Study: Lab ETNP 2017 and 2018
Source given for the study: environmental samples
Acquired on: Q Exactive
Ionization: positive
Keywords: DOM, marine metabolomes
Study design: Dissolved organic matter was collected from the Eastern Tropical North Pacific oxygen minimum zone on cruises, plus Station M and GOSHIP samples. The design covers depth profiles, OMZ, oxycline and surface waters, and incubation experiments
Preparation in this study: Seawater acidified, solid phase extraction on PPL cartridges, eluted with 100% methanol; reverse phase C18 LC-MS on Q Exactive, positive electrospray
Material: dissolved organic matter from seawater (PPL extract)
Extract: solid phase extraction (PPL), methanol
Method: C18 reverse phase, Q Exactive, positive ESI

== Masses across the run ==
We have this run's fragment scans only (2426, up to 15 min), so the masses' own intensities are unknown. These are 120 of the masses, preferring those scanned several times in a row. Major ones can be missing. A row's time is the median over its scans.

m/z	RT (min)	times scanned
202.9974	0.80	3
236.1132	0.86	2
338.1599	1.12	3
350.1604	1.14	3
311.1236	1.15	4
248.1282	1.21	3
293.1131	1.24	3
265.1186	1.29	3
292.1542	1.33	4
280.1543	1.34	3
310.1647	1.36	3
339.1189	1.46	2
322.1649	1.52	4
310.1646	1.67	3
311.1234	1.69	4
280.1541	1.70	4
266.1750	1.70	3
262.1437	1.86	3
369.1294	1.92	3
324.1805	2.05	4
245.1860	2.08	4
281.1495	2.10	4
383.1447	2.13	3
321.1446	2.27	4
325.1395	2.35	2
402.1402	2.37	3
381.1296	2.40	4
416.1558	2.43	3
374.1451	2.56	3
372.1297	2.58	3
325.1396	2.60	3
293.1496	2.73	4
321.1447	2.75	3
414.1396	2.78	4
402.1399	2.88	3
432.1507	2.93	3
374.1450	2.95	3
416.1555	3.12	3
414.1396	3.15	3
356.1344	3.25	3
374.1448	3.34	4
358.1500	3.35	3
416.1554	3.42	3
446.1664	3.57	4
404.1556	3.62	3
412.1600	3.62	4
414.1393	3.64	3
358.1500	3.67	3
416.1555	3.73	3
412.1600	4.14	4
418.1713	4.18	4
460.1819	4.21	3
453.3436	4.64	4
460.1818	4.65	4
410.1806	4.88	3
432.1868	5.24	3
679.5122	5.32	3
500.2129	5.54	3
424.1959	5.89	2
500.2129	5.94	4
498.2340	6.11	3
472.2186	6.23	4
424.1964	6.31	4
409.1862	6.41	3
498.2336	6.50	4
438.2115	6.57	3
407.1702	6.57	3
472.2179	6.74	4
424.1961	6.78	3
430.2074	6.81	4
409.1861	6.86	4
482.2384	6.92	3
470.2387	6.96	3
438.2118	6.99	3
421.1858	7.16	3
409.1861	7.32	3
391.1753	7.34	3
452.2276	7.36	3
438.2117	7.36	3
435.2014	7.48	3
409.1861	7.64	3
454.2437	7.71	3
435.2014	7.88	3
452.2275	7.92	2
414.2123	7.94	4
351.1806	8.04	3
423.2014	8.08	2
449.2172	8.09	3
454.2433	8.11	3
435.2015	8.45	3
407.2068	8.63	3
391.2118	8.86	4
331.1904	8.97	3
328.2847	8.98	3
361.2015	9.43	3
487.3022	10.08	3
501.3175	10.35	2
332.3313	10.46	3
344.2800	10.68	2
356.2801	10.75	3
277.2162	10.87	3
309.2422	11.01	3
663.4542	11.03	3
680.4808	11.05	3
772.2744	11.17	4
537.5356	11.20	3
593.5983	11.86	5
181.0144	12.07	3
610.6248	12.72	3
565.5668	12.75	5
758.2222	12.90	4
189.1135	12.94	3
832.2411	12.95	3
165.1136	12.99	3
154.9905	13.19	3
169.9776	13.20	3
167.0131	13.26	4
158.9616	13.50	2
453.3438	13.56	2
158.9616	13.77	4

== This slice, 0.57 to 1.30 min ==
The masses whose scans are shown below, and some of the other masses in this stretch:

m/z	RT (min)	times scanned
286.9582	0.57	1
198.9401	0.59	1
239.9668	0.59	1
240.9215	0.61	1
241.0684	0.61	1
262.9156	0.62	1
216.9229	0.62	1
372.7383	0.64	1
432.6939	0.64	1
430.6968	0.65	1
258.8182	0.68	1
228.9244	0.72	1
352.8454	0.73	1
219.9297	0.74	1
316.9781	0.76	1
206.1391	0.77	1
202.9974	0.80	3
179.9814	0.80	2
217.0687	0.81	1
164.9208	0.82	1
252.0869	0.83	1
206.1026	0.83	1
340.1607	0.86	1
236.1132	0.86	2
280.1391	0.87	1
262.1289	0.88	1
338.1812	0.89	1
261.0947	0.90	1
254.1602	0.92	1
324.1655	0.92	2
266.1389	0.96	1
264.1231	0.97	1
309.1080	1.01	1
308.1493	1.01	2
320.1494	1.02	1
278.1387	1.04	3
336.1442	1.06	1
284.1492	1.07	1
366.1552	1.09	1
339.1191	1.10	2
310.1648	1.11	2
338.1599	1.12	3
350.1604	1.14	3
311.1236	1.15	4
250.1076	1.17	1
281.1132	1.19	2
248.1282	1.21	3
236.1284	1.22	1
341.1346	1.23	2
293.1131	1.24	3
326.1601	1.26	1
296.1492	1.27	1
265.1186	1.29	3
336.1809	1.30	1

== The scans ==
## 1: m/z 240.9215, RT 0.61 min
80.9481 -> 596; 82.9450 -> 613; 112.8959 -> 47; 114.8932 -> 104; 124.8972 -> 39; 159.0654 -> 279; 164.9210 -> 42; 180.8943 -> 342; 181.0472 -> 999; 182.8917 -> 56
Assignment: Reads as inorganic or metal-containing ion.

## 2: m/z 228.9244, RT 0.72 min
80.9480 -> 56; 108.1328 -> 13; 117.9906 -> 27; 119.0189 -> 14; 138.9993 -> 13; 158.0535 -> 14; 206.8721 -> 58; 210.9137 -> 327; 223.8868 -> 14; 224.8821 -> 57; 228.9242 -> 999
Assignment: Reads as inorganic or metal-containing ion.

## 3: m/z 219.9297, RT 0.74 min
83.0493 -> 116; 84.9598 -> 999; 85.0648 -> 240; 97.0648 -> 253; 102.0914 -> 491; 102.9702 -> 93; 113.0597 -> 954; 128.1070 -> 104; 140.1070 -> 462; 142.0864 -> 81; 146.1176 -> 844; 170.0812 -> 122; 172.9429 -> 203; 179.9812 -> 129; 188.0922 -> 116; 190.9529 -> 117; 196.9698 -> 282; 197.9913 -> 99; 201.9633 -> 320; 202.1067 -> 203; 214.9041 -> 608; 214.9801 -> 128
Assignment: No formula scored well. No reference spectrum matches.

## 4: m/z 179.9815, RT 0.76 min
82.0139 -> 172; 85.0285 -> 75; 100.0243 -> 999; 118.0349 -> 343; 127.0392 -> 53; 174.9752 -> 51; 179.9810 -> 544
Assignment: Losses from the precursor: SO3 to 100.0243. No formula scored well. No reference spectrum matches.

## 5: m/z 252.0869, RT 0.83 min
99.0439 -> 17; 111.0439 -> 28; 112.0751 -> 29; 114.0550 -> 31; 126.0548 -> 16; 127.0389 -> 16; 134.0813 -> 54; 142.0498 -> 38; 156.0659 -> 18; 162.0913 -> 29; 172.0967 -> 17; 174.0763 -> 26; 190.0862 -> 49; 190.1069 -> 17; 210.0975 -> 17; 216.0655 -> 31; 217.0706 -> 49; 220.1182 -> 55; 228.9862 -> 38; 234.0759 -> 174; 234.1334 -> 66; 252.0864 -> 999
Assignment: Likely formula C12H13NO5 ([M+H]+, ion C12H14NO5+).
Peaks: 252.0864 precursor; 234.0759 C12H12NO4+ loss of H2O; 216.0655 C12H10NO3+ loss of 2 H2O; 190.0862 C11H12NO2+ loss of CH2O3; 162.0913 C10H12NO+ loss of C2H2O4; 156.0659 C7H10NO3+ loss of C5H4O2; 142.0498 C6H8NO3+; 127.0389 C6H7O3+; 126.0548 C6H8NO2+; 114.0550 C5H8NO2+; 112.0751 C6H10NO+; 111.0439 C6H7O2+; 99.0439 C5H7O2+

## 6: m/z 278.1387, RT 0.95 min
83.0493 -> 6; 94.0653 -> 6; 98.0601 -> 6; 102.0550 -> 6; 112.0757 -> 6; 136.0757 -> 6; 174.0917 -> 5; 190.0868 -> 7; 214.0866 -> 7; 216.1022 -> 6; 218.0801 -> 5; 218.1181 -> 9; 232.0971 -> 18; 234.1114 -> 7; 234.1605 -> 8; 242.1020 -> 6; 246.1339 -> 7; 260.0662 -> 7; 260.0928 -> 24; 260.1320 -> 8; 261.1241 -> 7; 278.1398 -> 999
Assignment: Tentative composition C15H20NO4+.
Peaks: 278.1398 precursor; 232.0971 C13H14NO3+ loss of C2H6O; 218.1181 C13H16NO2+ loss of C2H4O2; 216.1022 C13H14NO2+ loss of C2H6O2; 214.0866 C13H12NO2+; 190.0868 C11H12NO2+ loss of C4H8O2; 174.0917 C11H12NO+; 136.0757 C8H10NO+; 112.0757 C6H10NO+; 102.0550 C4H8NO2+; 98.0601 C5H8NO+; 94.0653 C6H8N+; 83.0493 C5H7O+

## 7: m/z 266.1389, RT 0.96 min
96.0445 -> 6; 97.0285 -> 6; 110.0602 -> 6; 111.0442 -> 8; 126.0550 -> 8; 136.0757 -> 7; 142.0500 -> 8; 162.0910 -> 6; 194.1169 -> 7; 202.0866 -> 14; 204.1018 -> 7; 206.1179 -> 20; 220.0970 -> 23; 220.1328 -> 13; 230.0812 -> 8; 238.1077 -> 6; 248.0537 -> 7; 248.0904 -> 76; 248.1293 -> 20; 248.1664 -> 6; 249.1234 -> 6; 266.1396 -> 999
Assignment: Tentative composition C14H20NO4+.

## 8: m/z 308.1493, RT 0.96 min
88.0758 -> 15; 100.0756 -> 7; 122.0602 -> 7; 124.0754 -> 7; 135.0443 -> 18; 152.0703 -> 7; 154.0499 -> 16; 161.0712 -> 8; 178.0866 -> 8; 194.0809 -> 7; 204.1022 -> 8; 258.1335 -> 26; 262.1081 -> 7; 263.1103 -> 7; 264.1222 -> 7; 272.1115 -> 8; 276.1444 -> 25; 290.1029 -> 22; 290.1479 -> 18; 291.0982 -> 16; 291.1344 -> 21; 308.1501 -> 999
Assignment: Tentative composition C16H22NO5+.
Candidates for C16H21NO5 [M+H]+, with the chance of each: C=C(C)C(=O)Nc1ccc2c(c1)OCCOCCOCCO2, p=10%; not listed, p=90%
Peaks: 308.1501 precursor; 264.1222 C14H18NO4+ loss of C2H4O; 262.1081 C14H16NO4+ loss of C2H6O; 258.1335 C12H20NO5+ loss of C4H2; 204.1022 C12H14NO2+; 194.0809 C10H12NO3+; 178.0866 C10H12NO2+; 154.0499 C7H8NO3+; 152.0703 C8H10NO2+; 135.0443 C8H7O2+; 124.0754 C7H10NO+; 122.0602 C7H8NO+; 100.0756 C5H10NO+; 88.0758 C4H10NO+

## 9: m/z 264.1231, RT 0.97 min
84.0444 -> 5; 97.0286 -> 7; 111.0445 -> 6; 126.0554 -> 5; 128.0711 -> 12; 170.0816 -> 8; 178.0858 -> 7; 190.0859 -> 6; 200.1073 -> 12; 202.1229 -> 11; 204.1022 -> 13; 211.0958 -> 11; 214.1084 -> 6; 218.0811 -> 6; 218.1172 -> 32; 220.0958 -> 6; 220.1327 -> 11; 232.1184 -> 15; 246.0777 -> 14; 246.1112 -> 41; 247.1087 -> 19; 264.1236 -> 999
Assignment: The ion is C14H18NO4+.
Peaks: 264.1236 precursor; 220.1327 C13H18NO2+ loss of CO2; 218.1172 C13H16NO2+ loss of CH2O2; 218.0811 C12H12NO3+ loss of C2H6O; 214.1084 C10H16NO4+ loss of C4H2; 211.0958 C11H15O4+ loss of C3H3N; 204.1022 C12H14NO2+ loss of C2H4O2; 202.1229 C13H16NO+ loss of CH2O3; 200.1073 C13H14NO+ loss of CH2O2 + H2O; 190.0859 C11H12NO2+ loss of C3H6O2; 178.0858 C10H12NO2+ loss of C4H6O2; 170.0816 C8H12NO3+ loss of C6H6O; 128.0711 C6H10NO2+; 126.0554 C6H8NO2+; 111.0445 C6H7O2+; 97.0286 C5H5O2+; 84.0444 C4H6NO+

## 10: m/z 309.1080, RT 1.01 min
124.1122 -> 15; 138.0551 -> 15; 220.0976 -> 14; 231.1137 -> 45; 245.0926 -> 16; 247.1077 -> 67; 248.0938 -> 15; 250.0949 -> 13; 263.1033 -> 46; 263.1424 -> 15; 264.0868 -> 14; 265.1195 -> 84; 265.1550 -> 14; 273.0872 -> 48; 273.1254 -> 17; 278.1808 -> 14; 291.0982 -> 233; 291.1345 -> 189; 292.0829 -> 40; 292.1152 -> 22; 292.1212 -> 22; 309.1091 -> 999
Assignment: Likely formula C14H16N2O6 ([M+H]+, ion C14H17N2O6+).
Candidates for C14H16N2O6 [M+H]+, with the chance of each: Indicaxanthin, O=C([O-])C1=CC(=CC=[N+]2CCCC2C(=O)O)CC(C(=O)O)N1, p=10%; not listed, p=90%
Peaks: 309.1091 precursor; 292.0829 C14H14NO6+ loss of NH3; 291.0982 C14H15N2O5+ loss of H2O; 273.0872 C14H13N2O4+ loss of 2 H2O; 264.0868 C13H14NO5+ loss of CH3NO; 263.1033 C13H15N2O4+ loss of CH2O2; 247.1077 C13H15N2O3+ loss of CH2O3; 245.0926 C13H13N2O3+ loss of CH2O2 + H2O; 231.1137 C13H15N2O2+ loss of CH2O4; 220.0976 C12H14NO3+ loss of C2H3NO3; 138.0551 C7H8NO2+; 124.1122 C8H14N+

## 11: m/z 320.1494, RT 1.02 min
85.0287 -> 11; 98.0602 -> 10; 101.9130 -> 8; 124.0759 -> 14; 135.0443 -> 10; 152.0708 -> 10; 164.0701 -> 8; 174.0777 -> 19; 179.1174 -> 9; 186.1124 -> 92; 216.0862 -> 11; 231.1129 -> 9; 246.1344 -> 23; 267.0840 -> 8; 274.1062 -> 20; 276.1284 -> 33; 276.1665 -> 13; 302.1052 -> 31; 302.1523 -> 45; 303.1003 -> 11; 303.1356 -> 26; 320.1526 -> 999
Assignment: By mass alone: 174.0777 C8H8N5+, 152.0708 C8H10NO2+, 124.0759 C7H10NO+, 98.0602 C5H8NO+, 85.0287 C4H5O2+. No formula scored well. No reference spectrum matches.

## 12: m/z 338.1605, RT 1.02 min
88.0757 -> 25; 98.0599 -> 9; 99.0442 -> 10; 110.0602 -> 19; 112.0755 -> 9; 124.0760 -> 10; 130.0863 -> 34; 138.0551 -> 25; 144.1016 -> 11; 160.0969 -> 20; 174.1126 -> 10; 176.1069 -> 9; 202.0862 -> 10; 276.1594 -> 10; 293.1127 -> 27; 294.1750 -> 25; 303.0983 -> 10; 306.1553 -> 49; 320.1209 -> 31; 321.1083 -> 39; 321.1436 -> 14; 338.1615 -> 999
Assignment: Tentative composition C17H24NO6+. This scan alone may not settle the call.
Peaks: 338.1615 precursor; 276.1594 C16H22NO3+ loss of CH2O3; 202.0862 C12H12NO2+; 176.1069 C11H14NO+; 174.1126 C8H16NO3+; 160.0969 C7H14NO3+; 99.0442 C5H7O2+

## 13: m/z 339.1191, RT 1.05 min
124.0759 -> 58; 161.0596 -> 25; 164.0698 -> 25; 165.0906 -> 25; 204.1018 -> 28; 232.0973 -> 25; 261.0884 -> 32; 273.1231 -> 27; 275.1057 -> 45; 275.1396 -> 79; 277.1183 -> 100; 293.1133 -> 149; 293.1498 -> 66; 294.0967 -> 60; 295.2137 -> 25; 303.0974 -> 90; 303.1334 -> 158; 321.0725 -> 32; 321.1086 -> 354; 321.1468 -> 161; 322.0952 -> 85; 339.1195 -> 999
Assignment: Likely formula C15H18N2O7 ([M+H]+, ion C15H19N2O7+).
Peaks: 339.1195 precursor; 321.1086 C15H17N2O6+ loss of H2O; 303.0974 C15H15N2O5+ loss of 2 H2O; 294.0967 C14H16NO6+ loss of CH3NO; 293.1133 C14H17N2O5+ loss of CH2O2; 277.1183 C14H17N2O4+ loss of CH2O3; 232.0973 C13H14NO3+; 204.1018 C12H14NO2+; 165.0906 C10H13O2+; 164.0698 C9H10NO2+; 161.0596 C10H9O2+; 124.0759 C7H10NO+

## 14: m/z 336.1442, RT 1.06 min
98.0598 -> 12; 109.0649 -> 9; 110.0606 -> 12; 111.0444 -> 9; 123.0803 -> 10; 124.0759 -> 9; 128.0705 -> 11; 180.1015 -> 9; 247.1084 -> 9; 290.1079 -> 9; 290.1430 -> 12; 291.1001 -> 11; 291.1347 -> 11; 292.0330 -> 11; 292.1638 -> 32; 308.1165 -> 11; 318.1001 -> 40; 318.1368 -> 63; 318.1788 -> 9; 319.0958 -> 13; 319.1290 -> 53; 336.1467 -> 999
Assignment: By mass alone: 128.0705 C6H10NO2+, 124.0759 C7H10NO+, 123.0803 C8H11O+, 111.0444 C6H7O2+, 110.0606 C6H8NO+, 109.0649 C7H9O+, 98.0598 C5H8NO+. No formula scored well. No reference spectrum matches.

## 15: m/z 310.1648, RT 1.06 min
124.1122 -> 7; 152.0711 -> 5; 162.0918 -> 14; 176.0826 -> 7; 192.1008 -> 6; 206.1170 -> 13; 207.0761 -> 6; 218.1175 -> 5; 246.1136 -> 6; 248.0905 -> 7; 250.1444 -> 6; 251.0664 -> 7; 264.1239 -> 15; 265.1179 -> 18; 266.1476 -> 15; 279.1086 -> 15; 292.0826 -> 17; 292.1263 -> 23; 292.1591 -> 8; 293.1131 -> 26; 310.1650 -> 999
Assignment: The ion is C16H24NO5+. Another ion of the same compound would help confirm this.

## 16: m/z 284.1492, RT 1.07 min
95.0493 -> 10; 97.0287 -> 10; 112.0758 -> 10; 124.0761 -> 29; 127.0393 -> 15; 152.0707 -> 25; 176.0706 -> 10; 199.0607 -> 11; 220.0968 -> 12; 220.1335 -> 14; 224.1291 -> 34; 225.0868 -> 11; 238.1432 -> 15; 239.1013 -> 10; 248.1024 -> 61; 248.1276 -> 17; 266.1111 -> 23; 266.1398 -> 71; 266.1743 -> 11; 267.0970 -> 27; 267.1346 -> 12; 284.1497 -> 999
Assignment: The ion is C14H22NO5+. This scan alone may not settle the call.
Peaks: 284.1497 precursor; 266.1398 C14H20NO4+ loss of H2O; 248.1276 C14H18NO3+ loss of 2 H2O; 238.1432 C13H20NO3+ loss of CH2O2; 224.1291 C12H18NO3+ loss of C2H4O2; 220.1335 C13H18NO2+ loss of CH2O2 + H2O; 220.0968 C12H14NO3+; 199.0607 C9H11O5+ loss of C5H11N; 152.0707 C8H10NO2+; 127.0393 C6H7O3+; 124.0761 C7H10NO+; 112.0758 C6H10NO+; 97.0287 C5H5O2+; 95.0493 C6H7O+

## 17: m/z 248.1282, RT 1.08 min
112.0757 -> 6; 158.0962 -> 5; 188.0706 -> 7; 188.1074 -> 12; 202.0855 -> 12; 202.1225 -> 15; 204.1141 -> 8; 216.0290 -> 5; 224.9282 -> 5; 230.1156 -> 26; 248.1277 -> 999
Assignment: Likely formula C14H17NO3 ([M+H]+, ion C14H18NO3+).
Peaks: 248.1277 precursor; 204.1141 C13H16O2+•; 202.1225 C13H16NO+ loss of CH2O2; 202.0855 C12H12NO2+ loss of C2H6O; 188.1074 C12H14NO+ loss of C2H4O2; 188.0706 C11H10NO2+ loss of C3H8O; 158.0962 C11H12N+ loss of C3H6O3; 112.0757 C6H10NO+

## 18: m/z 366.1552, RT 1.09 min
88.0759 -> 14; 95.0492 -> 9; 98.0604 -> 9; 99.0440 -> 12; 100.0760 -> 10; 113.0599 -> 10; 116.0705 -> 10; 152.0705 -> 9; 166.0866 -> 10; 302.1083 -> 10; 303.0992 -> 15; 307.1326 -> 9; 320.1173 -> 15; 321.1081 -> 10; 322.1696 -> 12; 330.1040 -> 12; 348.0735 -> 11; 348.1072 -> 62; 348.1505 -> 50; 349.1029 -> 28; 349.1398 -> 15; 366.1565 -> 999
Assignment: Tentative composition C18H24NO7+. Another ion of the same compound would help confirm this.

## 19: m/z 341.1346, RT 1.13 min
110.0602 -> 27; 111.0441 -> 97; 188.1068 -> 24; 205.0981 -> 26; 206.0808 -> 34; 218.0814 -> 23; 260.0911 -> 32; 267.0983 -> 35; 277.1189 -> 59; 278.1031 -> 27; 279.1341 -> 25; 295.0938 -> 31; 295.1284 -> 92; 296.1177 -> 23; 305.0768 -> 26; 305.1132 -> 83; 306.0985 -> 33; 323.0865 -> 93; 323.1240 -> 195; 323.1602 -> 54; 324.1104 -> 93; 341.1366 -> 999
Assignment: Losses from the precursor: H2O to 323.1240, 2 H2O to 305.1132, CH2O2 to 295.1284, CH2O2 + H2O to 277.1189. By mass alone: 111.0441 C6H7O2+, 110.0602 C6H8NO+. No formula scored well. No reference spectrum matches.

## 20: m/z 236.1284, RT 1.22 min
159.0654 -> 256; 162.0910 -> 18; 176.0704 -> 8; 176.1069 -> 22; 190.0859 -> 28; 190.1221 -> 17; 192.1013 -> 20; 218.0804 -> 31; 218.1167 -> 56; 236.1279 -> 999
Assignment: Tentative composition C13H18NO3+.

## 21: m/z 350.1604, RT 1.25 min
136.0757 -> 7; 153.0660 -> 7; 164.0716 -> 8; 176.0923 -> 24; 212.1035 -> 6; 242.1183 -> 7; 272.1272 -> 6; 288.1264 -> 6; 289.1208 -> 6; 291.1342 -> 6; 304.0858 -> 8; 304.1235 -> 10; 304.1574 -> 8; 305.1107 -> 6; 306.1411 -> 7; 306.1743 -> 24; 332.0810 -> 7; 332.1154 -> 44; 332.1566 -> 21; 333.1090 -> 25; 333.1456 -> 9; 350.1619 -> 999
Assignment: Tentative composition C18H24NO6+. Another ion of the same compound would help confirm this.

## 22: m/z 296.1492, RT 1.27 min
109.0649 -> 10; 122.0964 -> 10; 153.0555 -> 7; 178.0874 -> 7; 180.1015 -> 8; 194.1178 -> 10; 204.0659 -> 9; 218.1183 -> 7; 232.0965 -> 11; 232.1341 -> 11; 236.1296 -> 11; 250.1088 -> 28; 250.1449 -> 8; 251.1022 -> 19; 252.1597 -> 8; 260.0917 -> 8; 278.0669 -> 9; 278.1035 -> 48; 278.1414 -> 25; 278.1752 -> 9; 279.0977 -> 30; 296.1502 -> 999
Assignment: Tentative composition C15H22NO5+. This scan alone may not settle the call.

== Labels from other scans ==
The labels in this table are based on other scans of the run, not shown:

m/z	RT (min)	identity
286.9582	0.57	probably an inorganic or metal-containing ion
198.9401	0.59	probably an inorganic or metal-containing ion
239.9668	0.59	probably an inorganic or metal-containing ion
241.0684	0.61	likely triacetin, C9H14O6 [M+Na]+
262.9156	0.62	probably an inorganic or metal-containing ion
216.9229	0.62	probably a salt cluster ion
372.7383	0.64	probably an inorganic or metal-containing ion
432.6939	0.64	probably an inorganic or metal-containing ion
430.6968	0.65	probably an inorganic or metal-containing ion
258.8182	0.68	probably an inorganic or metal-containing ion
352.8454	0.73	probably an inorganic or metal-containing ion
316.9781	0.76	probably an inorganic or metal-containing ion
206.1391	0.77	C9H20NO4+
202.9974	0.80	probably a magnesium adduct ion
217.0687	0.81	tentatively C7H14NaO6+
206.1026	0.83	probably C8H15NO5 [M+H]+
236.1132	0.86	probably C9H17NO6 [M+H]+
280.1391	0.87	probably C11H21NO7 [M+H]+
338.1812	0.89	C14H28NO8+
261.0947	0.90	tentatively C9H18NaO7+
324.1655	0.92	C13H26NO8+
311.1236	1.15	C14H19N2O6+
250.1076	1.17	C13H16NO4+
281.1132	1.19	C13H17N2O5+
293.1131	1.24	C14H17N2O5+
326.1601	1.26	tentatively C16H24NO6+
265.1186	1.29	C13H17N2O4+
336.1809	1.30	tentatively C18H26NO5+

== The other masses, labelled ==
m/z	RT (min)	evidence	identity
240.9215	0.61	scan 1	probably an inorganic or metal-containing ion
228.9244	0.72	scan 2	probably an inorganic or metal-containing ion
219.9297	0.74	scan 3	no label
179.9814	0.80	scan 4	no label
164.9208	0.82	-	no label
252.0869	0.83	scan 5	probably C12H13NO5 [M+H]+
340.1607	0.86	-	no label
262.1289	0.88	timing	probably [M+H-H2O]+ of the molecule that gives 280.1391 (C11H21NO7)
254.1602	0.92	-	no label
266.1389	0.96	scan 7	tentatively C14H20NO4+
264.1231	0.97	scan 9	C14H18NO4+
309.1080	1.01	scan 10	probably C14H16N2O6 [M+H]+
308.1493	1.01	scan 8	tentatively C16H22NO5+
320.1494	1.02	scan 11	no label
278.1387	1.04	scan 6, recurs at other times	tentatively C15H20NO4+ (perhaps background, or a peak's tail)
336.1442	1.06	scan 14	no label
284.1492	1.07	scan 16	probably C14H22NO5+
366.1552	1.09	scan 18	tentatively C18H24NO7+
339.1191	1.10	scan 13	probably C15H18N2O7 [M+H]+
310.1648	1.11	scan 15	probably C16H24NO5+
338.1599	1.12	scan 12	tentatively C17H24NO6+
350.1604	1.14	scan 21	tentatively C18H24NO6+
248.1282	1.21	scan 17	probably C14H17NO3 [M+H]+
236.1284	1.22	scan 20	tentatively C13H18NO3+
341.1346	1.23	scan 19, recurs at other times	no label (perhaps background, or a peak's tail)
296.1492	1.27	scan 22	tentatively C15H22NO5+

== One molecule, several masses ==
- At 0.87 min, 2 masses probably come from one molecule, C11H21NO7: 280.1391 [M+H]+ and 262.1289 [M+H-H2O]+.